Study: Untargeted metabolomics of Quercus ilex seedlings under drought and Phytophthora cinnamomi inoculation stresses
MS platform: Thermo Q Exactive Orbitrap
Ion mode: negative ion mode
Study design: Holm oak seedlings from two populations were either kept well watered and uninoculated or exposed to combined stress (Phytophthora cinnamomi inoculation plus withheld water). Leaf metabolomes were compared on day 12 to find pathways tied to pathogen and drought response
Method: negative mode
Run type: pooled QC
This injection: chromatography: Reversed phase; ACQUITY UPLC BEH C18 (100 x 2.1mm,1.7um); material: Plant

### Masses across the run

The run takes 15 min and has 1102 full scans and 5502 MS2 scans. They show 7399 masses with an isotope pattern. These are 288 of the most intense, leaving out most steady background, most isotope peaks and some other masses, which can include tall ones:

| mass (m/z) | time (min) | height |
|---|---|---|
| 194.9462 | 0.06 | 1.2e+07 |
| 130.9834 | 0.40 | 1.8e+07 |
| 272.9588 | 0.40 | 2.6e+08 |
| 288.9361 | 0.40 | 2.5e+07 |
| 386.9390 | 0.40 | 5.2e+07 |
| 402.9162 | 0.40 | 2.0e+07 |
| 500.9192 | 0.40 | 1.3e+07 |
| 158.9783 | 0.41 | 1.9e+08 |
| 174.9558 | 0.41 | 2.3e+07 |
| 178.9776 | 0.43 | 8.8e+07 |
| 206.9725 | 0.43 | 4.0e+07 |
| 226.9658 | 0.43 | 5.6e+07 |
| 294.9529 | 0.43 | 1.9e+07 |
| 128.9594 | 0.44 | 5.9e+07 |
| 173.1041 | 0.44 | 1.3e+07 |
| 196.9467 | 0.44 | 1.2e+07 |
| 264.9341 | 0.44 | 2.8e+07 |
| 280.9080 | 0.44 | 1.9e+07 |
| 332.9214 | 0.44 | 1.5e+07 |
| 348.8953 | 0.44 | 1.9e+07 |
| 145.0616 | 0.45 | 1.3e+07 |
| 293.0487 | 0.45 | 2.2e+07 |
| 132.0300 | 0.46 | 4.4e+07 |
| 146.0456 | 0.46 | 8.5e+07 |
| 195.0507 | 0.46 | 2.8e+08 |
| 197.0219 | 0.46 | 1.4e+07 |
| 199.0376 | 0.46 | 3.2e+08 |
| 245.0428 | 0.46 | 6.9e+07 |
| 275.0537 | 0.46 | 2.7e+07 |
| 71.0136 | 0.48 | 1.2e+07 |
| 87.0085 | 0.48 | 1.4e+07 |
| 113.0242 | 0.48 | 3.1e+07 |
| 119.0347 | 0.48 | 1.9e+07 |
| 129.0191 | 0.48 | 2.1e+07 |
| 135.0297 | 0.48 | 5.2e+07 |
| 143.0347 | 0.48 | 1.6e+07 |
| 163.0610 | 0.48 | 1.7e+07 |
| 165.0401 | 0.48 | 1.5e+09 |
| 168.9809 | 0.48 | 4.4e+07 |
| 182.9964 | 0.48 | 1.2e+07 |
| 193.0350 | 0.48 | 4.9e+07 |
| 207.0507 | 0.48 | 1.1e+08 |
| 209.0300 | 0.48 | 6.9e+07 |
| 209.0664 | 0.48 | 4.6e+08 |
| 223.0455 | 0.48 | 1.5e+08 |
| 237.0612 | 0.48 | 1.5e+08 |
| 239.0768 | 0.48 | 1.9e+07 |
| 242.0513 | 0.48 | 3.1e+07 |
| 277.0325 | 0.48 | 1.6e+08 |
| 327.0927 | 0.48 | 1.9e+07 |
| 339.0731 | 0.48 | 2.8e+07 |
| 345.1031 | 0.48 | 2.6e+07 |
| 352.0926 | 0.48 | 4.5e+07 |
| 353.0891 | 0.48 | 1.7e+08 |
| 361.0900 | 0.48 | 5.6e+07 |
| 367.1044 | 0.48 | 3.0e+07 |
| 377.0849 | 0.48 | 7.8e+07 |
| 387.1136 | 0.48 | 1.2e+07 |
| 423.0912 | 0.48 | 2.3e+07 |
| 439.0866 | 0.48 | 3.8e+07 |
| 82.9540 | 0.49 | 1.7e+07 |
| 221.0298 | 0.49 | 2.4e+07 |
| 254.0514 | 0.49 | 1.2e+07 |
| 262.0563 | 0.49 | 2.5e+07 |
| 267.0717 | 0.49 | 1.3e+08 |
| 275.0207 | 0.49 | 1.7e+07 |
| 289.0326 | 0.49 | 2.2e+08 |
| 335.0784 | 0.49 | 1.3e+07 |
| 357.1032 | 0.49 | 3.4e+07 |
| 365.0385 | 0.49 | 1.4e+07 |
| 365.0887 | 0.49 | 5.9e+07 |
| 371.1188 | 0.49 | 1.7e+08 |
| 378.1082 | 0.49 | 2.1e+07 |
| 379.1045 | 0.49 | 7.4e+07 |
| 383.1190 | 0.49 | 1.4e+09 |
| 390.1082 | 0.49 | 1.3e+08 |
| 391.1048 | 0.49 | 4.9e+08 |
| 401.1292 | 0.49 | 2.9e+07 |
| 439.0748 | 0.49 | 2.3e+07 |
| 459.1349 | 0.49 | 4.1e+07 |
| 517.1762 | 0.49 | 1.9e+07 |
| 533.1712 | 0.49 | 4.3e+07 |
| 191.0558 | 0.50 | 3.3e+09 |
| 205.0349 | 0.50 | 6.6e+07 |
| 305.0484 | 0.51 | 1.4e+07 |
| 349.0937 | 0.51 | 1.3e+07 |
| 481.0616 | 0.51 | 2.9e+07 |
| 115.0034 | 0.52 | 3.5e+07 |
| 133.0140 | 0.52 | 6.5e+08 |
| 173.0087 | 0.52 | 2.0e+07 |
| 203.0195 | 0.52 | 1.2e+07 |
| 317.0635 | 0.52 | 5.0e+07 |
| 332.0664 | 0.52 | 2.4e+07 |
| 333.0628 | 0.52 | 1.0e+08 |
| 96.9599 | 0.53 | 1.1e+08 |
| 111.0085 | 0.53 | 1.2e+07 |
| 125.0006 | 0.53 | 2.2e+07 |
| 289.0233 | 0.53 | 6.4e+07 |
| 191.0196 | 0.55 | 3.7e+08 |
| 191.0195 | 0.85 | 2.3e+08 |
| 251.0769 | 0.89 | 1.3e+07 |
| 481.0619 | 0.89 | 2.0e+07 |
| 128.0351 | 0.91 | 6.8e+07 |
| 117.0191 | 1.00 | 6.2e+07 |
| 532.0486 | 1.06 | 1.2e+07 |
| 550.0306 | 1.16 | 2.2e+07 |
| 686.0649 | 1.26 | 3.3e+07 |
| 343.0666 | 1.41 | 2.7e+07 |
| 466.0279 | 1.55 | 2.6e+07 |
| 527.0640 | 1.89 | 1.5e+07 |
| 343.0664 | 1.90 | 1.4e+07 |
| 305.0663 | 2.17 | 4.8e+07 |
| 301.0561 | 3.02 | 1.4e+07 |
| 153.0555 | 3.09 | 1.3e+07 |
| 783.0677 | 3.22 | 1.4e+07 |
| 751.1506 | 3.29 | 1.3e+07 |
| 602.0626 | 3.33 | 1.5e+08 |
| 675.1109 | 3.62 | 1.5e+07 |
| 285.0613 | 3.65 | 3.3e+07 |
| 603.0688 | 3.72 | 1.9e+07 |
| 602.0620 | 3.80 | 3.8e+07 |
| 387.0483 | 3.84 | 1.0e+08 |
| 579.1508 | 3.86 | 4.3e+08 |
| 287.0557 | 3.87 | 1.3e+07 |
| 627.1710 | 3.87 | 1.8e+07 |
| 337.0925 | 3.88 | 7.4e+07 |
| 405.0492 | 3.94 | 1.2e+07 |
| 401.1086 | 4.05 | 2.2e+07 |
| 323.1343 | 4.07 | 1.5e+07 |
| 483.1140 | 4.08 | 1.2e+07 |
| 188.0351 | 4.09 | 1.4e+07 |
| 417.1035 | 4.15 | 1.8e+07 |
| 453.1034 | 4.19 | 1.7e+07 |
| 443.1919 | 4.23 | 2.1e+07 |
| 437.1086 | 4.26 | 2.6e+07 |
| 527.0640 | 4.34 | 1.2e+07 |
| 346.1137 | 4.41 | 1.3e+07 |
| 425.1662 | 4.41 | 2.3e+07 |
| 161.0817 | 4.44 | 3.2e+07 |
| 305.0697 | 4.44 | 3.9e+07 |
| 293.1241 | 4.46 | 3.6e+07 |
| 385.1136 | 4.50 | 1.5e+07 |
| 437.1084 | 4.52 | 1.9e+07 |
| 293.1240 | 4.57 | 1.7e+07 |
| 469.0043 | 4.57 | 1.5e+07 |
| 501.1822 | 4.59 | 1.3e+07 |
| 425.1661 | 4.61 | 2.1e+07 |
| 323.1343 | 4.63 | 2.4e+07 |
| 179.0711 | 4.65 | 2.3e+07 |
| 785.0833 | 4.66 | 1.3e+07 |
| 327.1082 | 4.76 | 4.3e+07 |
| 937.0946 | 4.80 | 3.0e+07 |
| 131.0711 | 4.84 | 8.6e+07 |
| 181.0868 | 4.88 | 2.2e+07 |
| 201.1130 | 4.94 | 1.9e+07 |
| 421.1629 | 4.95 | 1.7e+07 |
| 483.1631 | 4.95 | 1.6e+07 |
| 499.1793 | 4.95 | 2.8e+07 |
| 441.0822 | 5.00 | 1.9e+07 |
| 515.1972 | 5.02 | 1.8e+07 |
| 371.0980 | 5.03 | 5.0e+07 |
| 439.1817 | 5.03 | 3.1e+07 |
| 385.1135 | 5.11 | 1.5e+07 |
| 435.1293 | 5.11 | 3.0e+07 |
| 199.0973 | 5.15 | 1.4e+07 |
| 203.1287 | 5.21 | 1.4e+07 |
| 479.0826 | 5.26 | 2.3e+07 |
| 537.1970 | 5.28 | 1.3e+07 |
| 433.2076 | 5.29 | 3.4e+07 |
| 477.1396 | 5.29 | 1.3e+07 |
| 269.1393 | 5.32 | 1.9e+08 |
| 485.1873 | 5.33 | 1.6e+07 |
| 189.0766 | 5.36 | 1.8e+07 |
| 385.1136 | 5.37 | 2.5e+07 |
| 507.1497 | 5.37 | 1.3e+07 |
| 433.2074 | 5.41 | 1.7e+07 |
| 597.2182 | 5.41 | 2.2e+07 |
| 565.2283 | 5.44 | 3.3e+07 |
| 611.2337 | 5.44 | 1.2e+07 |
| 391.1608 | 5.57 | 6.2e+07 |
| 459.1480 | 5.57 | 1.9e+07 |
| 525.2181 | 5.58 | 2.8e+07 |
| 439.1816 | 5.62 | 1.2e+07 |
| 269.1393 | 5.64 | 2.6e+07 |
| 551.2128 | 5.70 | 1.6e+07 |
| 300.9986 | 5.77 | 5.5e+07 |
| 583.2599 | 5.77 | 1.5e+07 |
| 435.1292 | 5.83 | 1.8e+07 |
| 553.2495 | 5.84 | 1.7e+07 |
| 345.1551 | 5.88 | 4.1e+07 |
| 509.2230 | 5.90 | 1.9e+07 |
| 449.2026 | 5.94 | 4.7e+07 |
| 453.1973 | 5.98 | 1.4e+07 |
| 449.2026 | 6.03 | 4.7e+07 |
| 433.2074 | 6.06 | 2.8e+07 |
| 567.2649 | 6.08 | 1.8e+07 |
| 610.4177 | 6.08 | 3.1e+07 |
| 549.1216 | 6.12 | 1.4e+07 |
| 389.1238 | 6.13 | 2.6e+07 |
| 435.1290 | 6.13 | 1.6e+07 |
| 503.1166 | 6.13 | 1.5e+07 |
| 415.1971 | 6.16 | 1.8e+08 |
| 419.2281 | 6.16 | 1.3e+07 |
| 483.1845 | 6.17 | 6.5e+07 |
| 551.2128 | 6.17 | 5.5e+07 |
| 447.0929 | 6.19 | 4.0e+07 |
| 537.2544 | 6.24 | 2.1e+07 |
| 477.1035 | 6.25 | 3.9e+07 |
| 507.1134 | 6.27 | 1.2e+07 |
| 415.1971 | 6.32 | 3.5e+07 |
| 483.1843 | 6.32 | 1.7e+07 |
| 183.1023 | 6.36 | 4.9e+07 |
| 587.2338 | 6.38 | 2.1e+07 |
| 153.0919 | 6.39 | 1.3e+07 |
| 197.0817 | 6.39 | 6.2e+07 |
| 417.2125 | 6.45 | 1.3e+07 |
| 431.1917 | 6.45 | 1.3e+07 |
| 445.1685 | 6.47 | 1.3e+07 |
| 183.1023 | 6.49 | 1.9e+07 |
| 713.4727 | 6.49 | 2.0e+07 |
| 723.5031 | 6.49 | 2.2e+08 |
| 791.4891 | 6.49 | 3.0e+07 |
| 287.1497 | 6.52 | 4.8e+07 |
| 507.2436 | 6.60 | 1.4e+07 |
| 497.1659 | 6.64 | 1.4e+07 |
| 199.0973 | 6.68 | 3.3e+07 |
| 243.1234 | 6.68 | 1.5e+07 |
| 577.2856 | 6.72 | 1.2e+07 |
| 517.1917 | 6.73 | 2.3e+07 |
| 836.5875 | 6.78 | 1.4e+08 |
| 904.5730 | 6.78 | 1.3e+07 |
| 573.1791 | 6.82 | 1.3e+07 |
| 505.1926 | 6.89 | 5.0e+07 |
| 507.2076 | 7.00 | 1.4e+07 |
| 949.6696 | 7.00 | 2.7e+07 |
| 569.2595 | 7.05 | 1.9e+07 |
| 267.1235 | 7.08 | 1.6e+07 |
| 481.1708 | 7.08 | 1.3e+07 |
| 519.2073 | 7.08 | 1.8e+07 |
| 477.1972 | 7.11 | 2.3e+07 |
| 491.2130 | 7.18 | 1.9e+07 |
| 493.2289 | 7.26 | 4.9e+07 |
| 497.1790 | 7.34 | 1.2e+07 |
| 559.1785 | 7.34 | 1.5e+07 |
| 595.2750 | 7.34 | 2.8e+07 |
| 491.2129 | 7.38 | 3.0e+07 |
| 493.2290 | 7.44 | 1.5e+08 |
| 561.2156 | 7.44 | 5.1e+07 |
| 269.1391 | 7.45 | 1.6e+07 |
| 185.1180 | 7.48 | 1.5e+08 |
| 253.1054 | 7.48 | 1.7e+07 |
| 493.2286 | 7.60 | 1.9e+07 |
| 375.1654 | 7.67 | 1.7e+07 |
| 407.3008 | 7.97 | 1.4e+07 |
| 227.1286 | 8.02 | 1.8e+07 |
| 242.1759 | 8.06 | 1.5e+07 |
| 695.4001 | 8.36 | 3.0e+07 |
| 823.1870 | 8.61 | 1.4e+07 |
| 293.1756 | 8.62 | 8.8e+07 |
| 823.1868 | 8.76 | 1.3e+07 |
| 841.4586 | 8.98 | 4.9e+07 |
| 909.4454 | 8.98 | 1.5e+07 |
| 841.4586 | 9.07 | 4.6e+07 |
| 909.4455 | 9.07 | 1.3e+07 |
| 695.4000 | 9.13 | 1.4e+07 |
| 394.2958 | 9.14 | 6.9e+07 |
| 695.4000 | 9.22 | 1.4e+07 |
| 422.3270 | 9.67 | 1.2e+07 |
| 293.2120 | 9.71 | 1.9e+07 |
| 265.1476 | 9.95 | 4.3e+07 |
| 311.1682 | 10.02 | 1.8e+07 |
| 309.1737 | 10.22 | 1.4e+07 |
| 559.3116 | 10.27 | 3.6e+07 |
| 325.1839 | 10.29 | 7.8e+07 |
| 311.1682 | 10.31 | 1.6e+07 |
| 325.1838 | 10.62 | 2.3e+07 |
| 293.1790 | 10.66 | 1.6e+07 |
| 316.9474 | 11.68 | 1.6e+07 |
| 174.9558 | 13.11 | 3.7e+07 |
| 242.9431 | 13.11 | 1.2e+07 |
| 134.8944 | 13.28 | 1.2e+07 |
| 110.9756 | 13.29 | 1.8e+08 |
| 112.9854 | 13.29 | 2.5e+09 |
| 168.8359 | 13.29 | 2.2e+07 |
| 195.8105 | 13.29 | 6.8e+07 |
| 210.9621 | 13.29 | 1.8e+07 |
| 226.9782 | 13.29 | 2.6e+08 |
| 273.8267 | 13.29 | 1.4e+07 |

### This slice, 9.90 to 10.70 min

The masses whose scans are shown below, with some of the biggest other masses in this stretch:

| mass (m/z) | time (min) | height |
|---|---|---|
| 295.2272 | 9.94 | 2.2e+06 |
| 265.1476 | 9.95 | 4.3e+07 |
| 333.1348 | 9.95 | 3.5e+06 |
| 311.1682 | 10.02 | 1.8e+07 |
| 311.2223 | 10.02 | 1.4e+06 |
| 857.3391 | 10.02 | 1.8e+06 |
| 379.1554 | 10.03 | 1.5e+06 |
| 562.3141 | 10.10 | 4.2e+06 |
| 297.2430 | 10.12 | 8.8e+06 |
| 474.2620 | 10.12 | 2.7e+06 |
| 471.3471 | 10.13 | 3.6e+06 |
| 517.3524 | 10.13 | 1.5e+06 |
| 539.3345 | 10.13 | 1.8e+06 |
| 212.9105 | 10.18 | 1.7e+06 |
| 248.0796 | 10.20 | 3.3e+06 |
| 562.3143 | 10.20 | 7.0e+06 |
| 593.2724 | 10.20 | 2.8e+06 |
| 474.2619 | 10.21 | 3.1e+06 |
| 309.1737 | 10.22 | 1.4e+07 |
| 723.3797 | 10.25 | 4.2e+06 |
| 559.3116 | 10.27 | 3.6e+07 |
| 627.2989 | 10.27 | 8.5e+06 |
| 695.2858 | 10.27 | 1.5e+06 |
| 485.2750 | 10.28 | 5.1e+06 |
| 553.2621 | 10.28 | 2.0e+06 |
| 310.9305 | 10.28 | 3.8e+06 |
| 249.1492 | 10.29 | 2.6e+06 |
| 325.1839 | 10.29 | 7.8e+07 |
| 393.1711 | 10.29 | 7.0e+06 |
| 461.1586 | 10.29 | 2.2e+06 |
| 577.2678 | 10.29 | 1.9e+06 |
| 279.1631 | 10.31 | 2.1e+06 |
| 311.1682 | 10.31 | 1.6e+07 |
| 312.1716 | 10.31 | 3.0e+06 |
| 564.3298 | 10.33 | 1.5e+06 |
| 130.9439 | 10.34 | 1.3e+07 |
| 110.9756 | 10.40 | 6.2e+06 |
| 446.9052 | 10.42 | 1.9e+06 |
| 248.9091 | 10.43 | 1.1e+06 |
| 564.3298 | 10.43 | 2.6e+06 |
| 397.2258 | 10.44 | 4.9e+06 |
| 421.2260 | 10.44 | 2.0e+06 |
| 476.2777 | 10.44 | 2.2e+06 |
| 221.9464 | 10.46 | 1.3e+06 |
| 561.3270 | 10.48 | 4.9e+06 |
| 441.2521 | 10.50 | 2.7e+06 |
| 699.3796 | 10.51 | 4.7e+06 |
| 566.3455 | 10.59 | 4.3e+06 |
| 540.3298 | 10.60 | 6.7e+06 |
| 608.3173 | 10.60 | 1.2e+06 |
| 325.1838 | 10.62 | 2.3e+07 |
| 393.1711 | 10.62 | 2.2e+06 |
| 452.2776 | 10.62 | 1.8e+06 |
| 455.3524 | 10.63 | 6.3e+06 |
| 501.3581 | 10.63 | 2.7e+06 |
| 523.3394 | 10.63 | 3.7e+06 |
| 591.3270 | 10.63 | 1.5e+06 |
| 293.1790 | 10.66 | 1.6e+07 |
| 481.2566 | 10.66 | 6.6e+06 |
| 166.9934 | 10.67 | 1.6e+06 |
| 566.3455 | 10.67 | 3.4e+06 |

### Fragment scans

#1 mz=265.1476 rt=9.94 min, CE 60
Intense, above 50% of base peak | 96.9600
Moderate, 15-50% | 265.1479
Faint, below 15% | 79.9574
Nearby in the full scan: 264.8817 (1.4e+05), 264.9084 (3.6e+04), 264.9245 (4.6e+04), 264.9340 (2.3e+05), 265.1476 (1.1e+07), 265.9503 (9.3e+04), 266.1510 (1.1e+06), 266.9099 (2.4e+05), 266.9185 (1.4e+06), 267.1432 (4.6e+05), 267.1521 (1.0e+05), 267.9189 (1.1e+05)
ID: [M-H]- of C12H26O4S: Dodecyl sulfate, CCCCCCCCCCCCOS(=O)(=O)O, or an isomer much like it. Class: Organic sulfuric acids and derivatives.
Peak assignments: 96.9600 HO4S- | 265.1479 C12H25O4S- (precursor)

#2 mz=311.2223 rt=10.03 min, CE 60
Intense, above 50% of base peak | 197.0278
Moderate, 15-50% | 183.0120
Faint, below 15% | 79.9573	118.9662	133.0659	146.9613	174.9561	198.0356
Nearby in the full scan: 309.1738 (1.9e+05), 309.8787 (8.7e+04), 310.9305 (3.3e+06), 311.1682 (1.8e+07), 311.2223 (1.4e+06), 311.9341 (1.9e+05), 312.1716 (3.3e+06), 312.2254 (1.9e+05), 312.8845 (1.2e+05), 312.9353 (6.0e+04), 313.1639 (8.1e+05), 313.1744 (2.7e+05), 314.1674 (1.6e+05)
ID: Best ion formula, uncertain: C18H31O4-. Much of the strong signal is not assigned to this ion. The spectrum may be mixed.

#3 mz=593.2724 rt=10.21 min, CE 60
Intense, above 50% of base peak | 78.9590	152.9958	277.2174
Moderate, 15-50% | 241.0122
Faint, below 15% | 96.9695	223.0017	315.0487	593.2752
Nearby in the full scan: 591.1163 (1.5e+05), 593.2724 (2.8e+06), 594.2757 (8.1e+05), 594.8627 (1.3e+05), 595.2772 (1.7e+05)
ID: lysophosphatidylinositol; LPI 18:3; C27H47O12P; [M-H]-. The chain is known only by its carbons and double bonds.
Peak assignments: 78.9590 O3P- | 96.9695 H2O4P- | 152.9958 C3H6O5P- | 223.0017 C6H8O7P- | 241.0122 C6H10O8P- | 277.2174 C18H29O2- | 315.0487 C9H16O10P- | 593.2752 C27H46O12P- (precursor)

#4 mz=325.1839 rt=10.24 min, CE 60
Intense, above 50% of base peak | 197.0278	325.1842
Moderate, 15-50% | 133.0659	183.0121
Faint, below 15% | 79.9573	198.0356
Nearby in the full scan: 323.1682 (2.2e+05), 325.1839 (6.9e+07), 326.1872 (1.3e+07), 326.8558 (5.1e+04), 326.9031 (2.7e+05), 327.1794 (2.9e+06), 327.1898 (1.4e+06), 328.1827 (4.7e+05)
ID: The ion is C18H29O3S-. Class: Benzene and substituted derivatives.
Peak assignments: 133.0659 C9H9O- | 183.0121 C8H7O3S- | 197.0278 C9H9O3S- | 198.0356 C9H10O3S-• | 325.1842 C18H29O3S- (precursor)

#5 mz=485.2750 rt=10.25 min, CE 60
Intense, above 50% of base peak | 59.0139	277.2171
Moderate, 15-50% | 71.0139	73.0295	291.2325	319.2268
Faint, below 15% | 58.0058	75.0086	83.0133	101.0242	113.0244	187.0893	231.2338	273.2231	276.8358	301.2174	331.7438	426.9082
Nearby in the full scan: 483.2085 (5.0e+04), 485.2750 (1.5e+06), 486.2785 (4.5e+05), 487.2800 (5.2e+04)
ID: The ion is C25H41O9-.
Peak assignments: 59.0139 C2H3O2- | 71.0139 C3H3O2- | 73.0295 C3H5O2- | 75.0086 C2H3O3- | 83.0133 C4H3O2- | 101.0242 C4H5O3- | 113.0244 C5H5O3- | 231.2338 C14H31O2- | 273.2231 C19H29O- | 277.2171 C18H29O2- | 291.2325 C19H31O2- | 301.2174 C20H29O2-

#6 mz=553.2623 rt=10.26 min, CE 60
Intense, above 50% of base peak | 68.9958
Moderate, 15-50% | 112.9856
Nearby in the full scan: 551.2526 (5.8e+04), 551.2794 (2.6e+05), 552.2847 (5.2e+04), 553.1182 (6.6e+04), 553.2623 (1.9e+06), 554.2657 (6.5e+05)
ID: Best ion formula, uncertain: C26H42NaO11-. This ion alone may not settle the call.
Peak assignments: 68.9958 CH2NaO2- | 112.9856 C2H2NaO4-

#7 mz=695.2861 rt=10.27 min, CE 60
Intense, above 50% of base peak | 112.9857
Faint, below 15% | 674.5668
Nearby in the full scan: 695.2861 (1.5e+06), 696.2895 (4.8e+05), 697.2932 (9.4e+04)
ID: Tentative formulas, best first: C37H42F3N4O4S-, score 0.16. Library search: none.

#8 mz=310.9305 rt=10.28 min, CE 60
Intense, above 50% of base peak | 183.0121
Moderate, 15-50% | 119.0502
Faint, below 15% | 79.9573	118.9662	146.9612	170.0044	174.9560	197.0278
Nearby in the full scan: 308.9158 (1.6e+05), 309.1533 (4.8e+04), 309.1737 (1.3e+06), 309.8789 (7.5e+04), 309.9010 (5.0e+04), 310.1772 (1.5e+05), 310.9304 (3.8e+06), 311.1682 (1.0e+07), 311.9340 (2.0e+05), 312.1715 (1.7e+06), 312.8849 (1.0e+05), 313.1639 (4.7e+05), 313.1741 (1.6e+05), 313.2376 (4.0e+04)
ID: Reads as inorganic or metal-containing ion. This scan alone may not settle the call. The spectrum may be mixed.

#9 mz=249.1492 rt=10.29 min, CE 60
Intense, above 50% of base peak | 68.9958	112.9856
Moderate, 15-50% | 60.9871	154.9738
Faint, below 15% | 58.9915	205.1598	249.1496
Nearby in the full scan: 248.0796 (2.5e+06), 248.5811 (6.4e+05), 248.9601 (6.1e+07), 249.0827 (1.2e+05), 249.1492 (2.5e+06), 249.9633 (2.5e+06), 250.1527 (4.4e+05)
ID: Best ion formula, uncertain: C15H21O3-. This spectrum alone may not be enough to confirm it. Much of the strong signal is not assigned to this ion. The spectrum may be mixed.

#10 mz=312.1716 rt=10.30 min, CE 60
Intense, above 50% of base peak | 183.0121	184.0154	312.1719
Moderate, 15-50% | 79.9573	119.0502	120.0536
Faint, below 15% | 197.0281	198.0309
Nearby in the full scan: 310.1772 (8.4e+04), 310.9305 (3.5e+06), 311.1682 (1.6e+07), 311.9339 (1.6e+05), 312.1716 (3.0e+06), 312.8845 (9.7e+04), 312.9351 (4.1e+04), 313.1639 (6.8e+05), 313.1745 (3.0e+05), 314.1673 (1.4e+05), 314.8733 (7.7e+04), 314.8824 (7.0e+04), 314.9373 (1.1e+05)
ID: Likely formula C17H28O3S ([M-H]-, ion C17H27O3S-). Class: Benzene and substituted derivatives. The selected precursor is its M+1 isotope peak.

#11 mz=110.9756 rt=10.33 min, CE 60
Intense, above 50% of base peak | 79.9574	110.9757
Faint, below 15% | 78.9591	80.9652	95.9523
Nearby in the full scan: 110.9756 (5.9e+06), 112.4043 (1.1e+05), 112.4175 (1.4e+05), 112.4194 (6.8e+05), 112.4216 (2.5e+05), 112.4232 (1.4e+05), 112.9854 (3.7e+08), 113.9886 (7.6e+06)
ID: [M-H]- of CH4O4S, probably Methyl bisulfate, COS(=O)(=O)O. Class: Organic sulfuric acids and derivatives.
Structure candidates for CH4O4S [M-H]-, most likely first: 81% Methyl bisulfate, COS(=O)(=O)O | 19% other
Peak assignments: 80.9652 HO3S- (loss of CH2O) | 110.9757 CH3O4S- (precursor)

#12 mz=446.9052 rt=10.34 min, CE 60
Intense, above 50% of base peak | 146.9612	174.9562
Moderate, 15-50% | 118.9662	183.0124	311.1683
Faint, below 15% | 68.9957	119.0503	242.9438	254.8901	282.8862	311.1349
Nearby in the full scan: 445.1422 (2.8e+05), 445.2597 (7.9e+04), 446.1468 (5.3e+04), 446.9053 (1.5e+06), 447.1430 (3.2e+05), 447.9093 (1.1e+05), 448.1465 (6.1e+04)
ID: Reads as inorganic or metal-containing ion.

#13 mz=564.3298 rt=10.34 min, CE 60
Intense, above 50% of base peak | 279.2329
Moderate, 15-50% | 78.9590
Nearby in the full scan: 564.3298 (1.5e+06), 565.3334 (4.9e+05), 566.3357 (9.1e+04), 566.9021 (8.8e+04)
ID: Likely formula C26H50NO7P ([M+HCOO]-, ion C27H51NO9P-).
Peak assignments: 78.9590 O3P- | 279.2329 C18H31O2-

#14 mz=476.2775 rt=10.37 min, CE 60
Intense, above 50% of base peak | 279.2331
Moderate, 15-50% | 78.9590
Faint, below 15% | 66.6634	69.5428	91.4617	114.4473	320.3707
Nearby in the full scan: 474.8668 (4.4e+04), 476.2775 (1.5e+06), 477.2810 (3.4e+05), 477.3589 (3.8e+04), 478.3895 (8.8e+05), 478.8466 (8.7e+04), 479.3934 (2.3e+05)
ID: Likely the lipid LPE 18:2 (C23H44NO7P, [M-H]-).
Peak assignments: 78.9590 O3P- | 279.2331 C18H31O2-

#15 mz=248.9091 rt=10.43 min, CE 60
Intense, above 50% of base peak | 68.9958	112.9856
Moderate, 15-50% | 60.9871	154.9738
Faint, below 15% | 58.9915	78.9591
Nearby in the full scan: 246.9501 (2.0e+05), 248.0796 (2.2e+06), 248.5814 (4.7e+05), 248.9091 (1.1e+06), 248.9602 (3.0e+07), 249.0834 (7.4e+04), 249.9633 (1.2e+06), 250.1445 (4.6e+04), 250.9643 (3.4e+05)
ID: Reads as inorganic or metal-containing ion. The spectrum may be mixed.

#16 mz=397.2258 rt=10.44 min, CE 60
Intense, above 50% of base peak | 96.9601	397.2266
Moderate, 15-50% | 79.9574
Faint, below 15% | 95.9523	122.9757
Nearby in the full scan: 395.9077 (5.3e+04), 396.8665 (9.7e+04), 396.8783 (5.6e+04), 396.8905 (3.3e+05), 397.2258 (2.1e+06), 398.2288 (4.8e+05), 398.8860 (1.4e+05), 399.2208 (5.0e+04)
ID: Tentatively 2-[2-(2-dodecoxyethoxy)ethoxy]ethyl hydrogen sulfate, CCCCCCCCCCCCOCCOCCOCCOS(=O)(=O)O or a related isomer (C18H38O7S, [M-H]-). Class: Organic sulfuric acids and derivatives.
Peak assignments: 96.9601 HO4S- | 122.9757 C2H3O4S- | 397.2266 C18H37O7S- (precursor)

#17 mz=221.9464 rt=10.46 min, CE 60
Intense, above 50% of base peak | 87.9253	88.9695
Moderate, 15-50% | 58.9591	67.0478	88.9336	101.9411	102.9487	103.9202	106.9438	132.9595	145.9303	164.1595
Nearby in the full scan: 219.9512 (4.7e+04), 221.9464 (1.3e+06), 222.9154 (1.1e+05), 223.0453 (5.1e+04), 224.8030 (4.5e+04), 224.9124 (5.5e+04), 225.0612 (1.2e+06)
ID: Reads as inorganic or metal-containing ion.

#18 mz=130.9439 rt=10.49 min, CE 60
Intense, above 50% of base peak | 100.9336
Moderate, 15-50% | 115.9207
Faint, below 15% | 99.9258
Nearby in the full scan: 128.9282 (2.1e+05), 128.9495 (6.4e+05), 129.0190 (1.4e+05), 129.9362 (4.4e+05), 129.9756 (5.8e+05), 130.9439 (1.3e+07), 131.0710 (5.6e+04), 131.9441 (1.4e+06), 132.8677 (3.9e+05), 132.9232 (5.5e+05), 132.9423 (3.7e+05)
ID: Reads as inorganic or metal-containing ion.

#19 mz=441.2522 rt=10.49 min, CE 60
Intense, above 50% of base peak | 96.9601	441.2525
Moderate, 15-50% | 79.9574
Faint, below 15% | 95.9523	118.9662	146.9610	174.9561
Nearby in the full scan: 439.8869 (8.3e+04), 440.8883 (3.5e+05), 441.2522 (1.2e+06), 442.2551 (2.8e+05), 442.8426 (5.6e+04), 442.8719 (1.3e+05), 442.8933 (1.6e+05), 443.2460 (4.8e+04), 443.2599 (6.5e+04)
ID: Tentatively CCCCCCCCCCCCOCCOCCOCCOCCOS(=O)(=O)O or a related isomer (C20H42O8S, [M-H]-). Class: Organic sulfuric acids and derivatives.
Peak assignments: 96.9601 HO4S- | 441.2525 C20H41O8S- (precursor)

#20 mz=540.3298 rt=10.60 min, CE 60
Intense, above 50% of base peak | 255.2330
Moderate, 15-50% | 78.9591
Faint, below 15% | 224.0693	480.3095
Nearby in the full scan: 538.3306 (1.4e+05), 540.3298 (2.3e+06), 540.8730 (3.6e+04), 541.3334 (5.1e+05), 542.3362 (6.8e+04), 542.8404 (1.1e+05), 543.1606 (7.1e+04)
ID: [M+HCOO]- of LPC 16:0, C24H50NO7P (rule-based lipid annotation).
Peak assignments: 78.9591 O3P- | 224.0693 C7H15NO5P- | 255.2330 C16H31O2- | 480.3095 C23H47NO7P- (loss of C2H4O2)

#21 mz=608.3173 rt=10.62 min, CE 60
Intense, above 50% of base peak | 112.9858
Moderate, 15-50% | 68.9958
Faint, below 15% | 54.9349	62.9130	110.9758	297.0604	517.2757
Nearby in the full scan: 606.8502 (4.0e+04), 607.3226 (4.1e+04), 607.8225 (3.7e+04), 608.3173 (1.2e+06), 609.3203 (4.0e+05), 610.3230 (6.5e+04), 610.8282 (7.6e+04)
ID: Appears at about the same time as scan 20, and together they fit one molecule, C24H50NO7P, as [M+HCOO]- there and [M+HCOO+HCOONa]- here. So this ion is probably C26H52NNaO11P-.
Peak assignments: 68.9958 CH2NaO2- | 112.9858 C2H2NaO4-

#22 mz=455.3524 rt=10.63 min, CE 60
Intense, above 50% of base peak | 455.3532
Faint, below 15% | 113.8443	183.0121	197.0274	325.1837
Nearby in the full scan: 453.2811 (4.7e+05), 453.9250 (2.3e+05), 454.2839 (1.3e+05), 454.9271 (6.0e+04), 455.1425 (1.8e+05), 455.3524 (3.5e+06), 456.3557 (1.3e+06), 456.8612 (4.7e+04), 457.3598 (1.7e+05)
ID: Likely formula C30H48O3 ([M-H]-, ion C30H47O3-).

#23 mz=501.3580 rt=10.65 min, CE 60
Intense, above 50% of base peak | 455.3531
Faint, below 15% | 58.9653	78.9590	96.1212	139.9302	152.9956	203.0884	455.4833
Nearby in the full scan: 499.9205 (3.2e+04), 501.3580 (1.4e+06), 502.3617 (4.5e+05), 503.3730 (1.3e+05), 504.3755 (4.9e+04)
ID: Elutes with scan 22, and together they fit one molecule, C30H48O3, as [M-H]- there and [M+HCOO]- here. The ion is then C31H49O5-.
Peak assignments: 455.3531 C30H47O3- (loss of CH2O2)

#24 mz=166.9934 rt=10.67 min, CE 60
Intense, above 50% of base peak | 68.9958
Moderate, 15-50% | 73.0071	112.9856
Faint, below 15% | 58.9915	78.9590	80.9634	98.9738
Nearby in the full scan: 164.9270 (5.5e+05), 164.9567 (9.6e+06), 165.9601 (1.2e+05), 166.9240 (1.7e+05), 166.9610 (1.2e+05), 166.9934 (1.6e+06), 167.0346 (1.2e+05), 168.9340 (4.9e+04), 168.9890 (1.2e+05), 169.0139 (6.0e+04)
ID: [M-H]- of C3H2F6O, probably Hexafluoro-2-propanol, OC(C(F)(F)F)C(F)(F)F.
Structure candidates for C3H2F6O [M-H]-, most likely first: 72% Hexafluoro-2-propanol, OC(C(F)(F)F)C(F)(F)F | 28% other
Peak assignments: 68.9958 CF3- (loss of C2HF3O)

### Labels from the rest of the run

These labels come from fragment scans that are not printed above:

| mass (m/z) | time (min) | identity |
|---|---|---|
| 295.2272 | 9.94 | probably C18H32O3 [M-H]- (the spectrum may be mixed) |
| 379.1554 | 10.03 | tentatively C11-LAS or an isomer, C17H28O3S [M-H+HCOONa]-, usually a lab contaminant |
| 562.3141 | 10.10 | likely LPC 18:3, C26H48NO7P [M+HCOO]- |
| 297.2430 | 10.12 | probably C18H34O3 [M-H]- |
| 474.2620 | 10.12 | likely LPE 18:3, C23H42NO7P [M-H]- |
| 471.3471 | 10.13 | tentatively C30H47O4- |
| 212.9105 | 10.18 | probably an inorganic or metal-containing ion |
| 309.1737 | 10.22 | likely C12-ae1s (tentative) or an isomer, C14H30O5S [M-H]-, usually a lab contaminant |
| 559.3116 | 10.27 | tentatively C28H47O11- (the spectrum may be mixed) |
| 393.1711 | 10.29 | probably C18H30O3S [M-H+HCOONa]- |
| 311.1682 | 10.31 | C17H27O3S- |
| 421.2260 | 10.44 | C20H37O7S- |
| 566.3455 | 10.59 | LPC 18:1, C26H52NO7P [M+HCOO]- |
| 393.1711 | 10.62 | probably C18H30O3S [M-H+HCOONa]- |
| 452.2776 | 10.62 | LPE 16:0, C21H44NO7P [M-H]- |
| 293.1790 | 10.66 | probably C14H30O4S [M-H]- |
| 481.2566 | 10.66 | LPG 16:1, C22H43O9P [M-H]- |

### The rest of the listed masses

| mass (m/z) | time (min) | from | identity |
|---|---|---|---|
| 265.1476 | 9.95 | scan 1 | Dodecyl sulfate or an isomer, C12H26O4S [M-H]-, usually a lab contaminant |
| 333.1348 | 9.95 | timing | probably [M-H+HCOONa]- of the molecule that gives 265.1476 (Dodecyl sulfate or an isomer), usually a lab contaminant |
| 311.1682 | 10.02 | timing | probably [M-H]- of the molecule that gives 379.1554 (tentatively C11-LAS or an isomer), usually a lab contaminant |
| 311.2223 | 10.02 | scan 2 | tentatively C18H31O4- (the spectrum may be mixed) |
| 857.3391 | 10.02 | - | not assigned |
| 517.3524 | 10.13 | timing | probably [M+HCOO]- of the molecule that gives 471.3471 (tentatively C30H48O4) |
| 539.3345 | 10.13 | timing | probably [M-H+HCOONa]- of the molecule that gives 471.3471 (tentatively C30H48O4) |
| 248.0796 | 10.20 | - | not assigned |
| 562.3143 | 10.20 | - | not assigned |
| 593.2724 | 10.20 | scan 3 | LPI 18:3, C27H47O12P [M-H]- |
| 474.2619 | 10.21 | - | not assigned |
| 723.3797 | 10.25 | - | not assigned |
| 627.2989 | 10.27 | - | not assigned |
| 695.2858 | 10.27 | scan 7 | not assigned |
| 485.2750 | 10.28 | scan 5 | C25H41O9- |
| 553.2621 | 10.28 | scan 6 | tentatively C26H42NaO11- |
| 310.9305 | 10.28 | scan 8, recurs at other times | probably an inorganic or metal-containing ion (perhaps background, or a peak's tail) |
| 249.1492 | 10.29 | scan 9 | tentatively C15H21O3- (the spectrum may be mixed) |
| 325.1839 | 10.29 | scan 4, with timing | probably [M-H]- of the molecule that gives 393.1711 (C18H30O3S) |
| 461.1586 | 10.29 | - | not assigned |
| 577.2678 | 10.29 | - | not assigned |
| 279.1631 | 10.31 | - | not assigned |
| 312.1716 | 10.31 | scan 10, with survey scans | probably an isotope peak of 311.1682 |
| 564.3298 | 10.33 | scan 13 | probably C26H50NO7P [M+HCOO]- |
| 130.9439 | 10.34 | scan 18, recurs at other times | probably an inorganic or metal-containing ion (perhaps background, or a peak's tail) |
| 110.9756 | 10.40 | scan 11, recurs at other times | likely Methyl bisulfate, CH4O4S [M-H]- (perhaps background, or a peak's tail) |
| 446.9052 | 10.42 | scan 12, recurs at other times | probably an inorganic or metal-containing ion (perhaps background, or a peak's tail) |
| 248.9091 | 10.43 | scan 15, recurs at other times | probably an inorganic or metal-containing ion (perhaps background, or a peak's tail) |
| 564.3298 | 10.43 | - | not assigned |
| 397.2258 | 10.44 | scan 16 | tentatively 2-[2-(2-dodecoxyethoxy)ethoxy]ethyl hydrogen sulfate or an isomer, C18H38O7S [M-H]-, usually a lab contaminant |
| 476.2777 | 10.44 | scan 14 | likely LPE 18:2, C23H44NO7P [M-H]- |
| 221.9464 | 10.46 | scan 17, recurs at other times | probably an inorganic or metal-containing ion (perhaps background, or a peak's tail) |
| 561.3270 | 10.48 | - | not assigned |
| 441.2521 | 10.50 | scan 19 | tentatively CCCCCCCCCCCCOCCOCCOCCOCCOS(=O)(=O)O or an isomer, C20H42O8S [M-H]-, usually a lab contaminant |
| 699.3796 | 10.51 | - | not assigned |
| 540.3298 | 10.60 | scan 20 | LPC 16:0, C24H50NO7P [M+HCOO]- |
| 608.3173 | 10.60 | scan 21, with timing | probably [M+HCOO+HCOONa]- of the molecule that gives 540.3298 (LPC 16:0) |
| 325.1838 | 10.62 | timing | probably [M-H]- of the molecule that gives 393.1711 (C18H30O3S) |
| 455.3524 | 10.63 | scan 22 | probably C30H48O3 [M-H]- |
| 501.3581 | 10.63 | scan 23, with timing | probably [M+HCOO]- of the molecule that gives 455.3524 (C30H48O3) |
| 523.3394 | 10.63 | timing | probably [M-H+HCOONa]- of the molecule that gives 455.3524 (C30H48O3) |
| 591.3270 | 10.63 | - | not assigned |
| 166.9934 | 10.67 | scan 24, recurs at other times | likely Hexafluoro-2-propanol, C3H2F6O [M-H]- (perhaps background, or a peak's tail) |
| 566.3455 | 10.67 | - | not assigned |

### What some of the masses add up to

- At 9.95 min, 2 masses probably come from one molecule, Dodecyl sulfate or an isomer (C12H26O4S), usually a lab contaminant: 265.1476 [M-H]- and 333.1348 [M-H+HCOONa]-.
- At 10.03 min, 2 masses probably come from one molecule, tentatively C11-LAS or an isomer (C17H28O3S), usually a lab contaminant: 379.1554 [M-H+HCOONa]- and 311.1682 [M-H]-.
- At 10.13 min, 3 masses probably come from one molecule, C30H48O4: 471.3471 [M-H]-, 517.3524 [M+HCOO]- and 539.3345 [M-H+HCOONa]-.
- At 10.29 min, 2 masses probably come from one molecule, C18H30O3S: 393.1711 [M-H+HCOONa]- and 325.1839 [M-H]-.
- At 10.60 min, 2 masses probably come from one molecule, LPC 16:0 (C24H50NO7P): 540.3298 [M+HCOO]- and 608.3173 [M+HCOO+HCOONa]-.
- At 10.62 min, 2 masses probably come from one molecule, C18H30O3S: 393.1711 [M-H+HCOONa]- and 325.1838 [M-H]-.
- At 10.63 min, 3 masses probably come from one molecule, C30H48O3: 455.3524 [M-H]-, 501.3581 [M+HCOO]- and 523.3394 [M-H+HCOONa]-.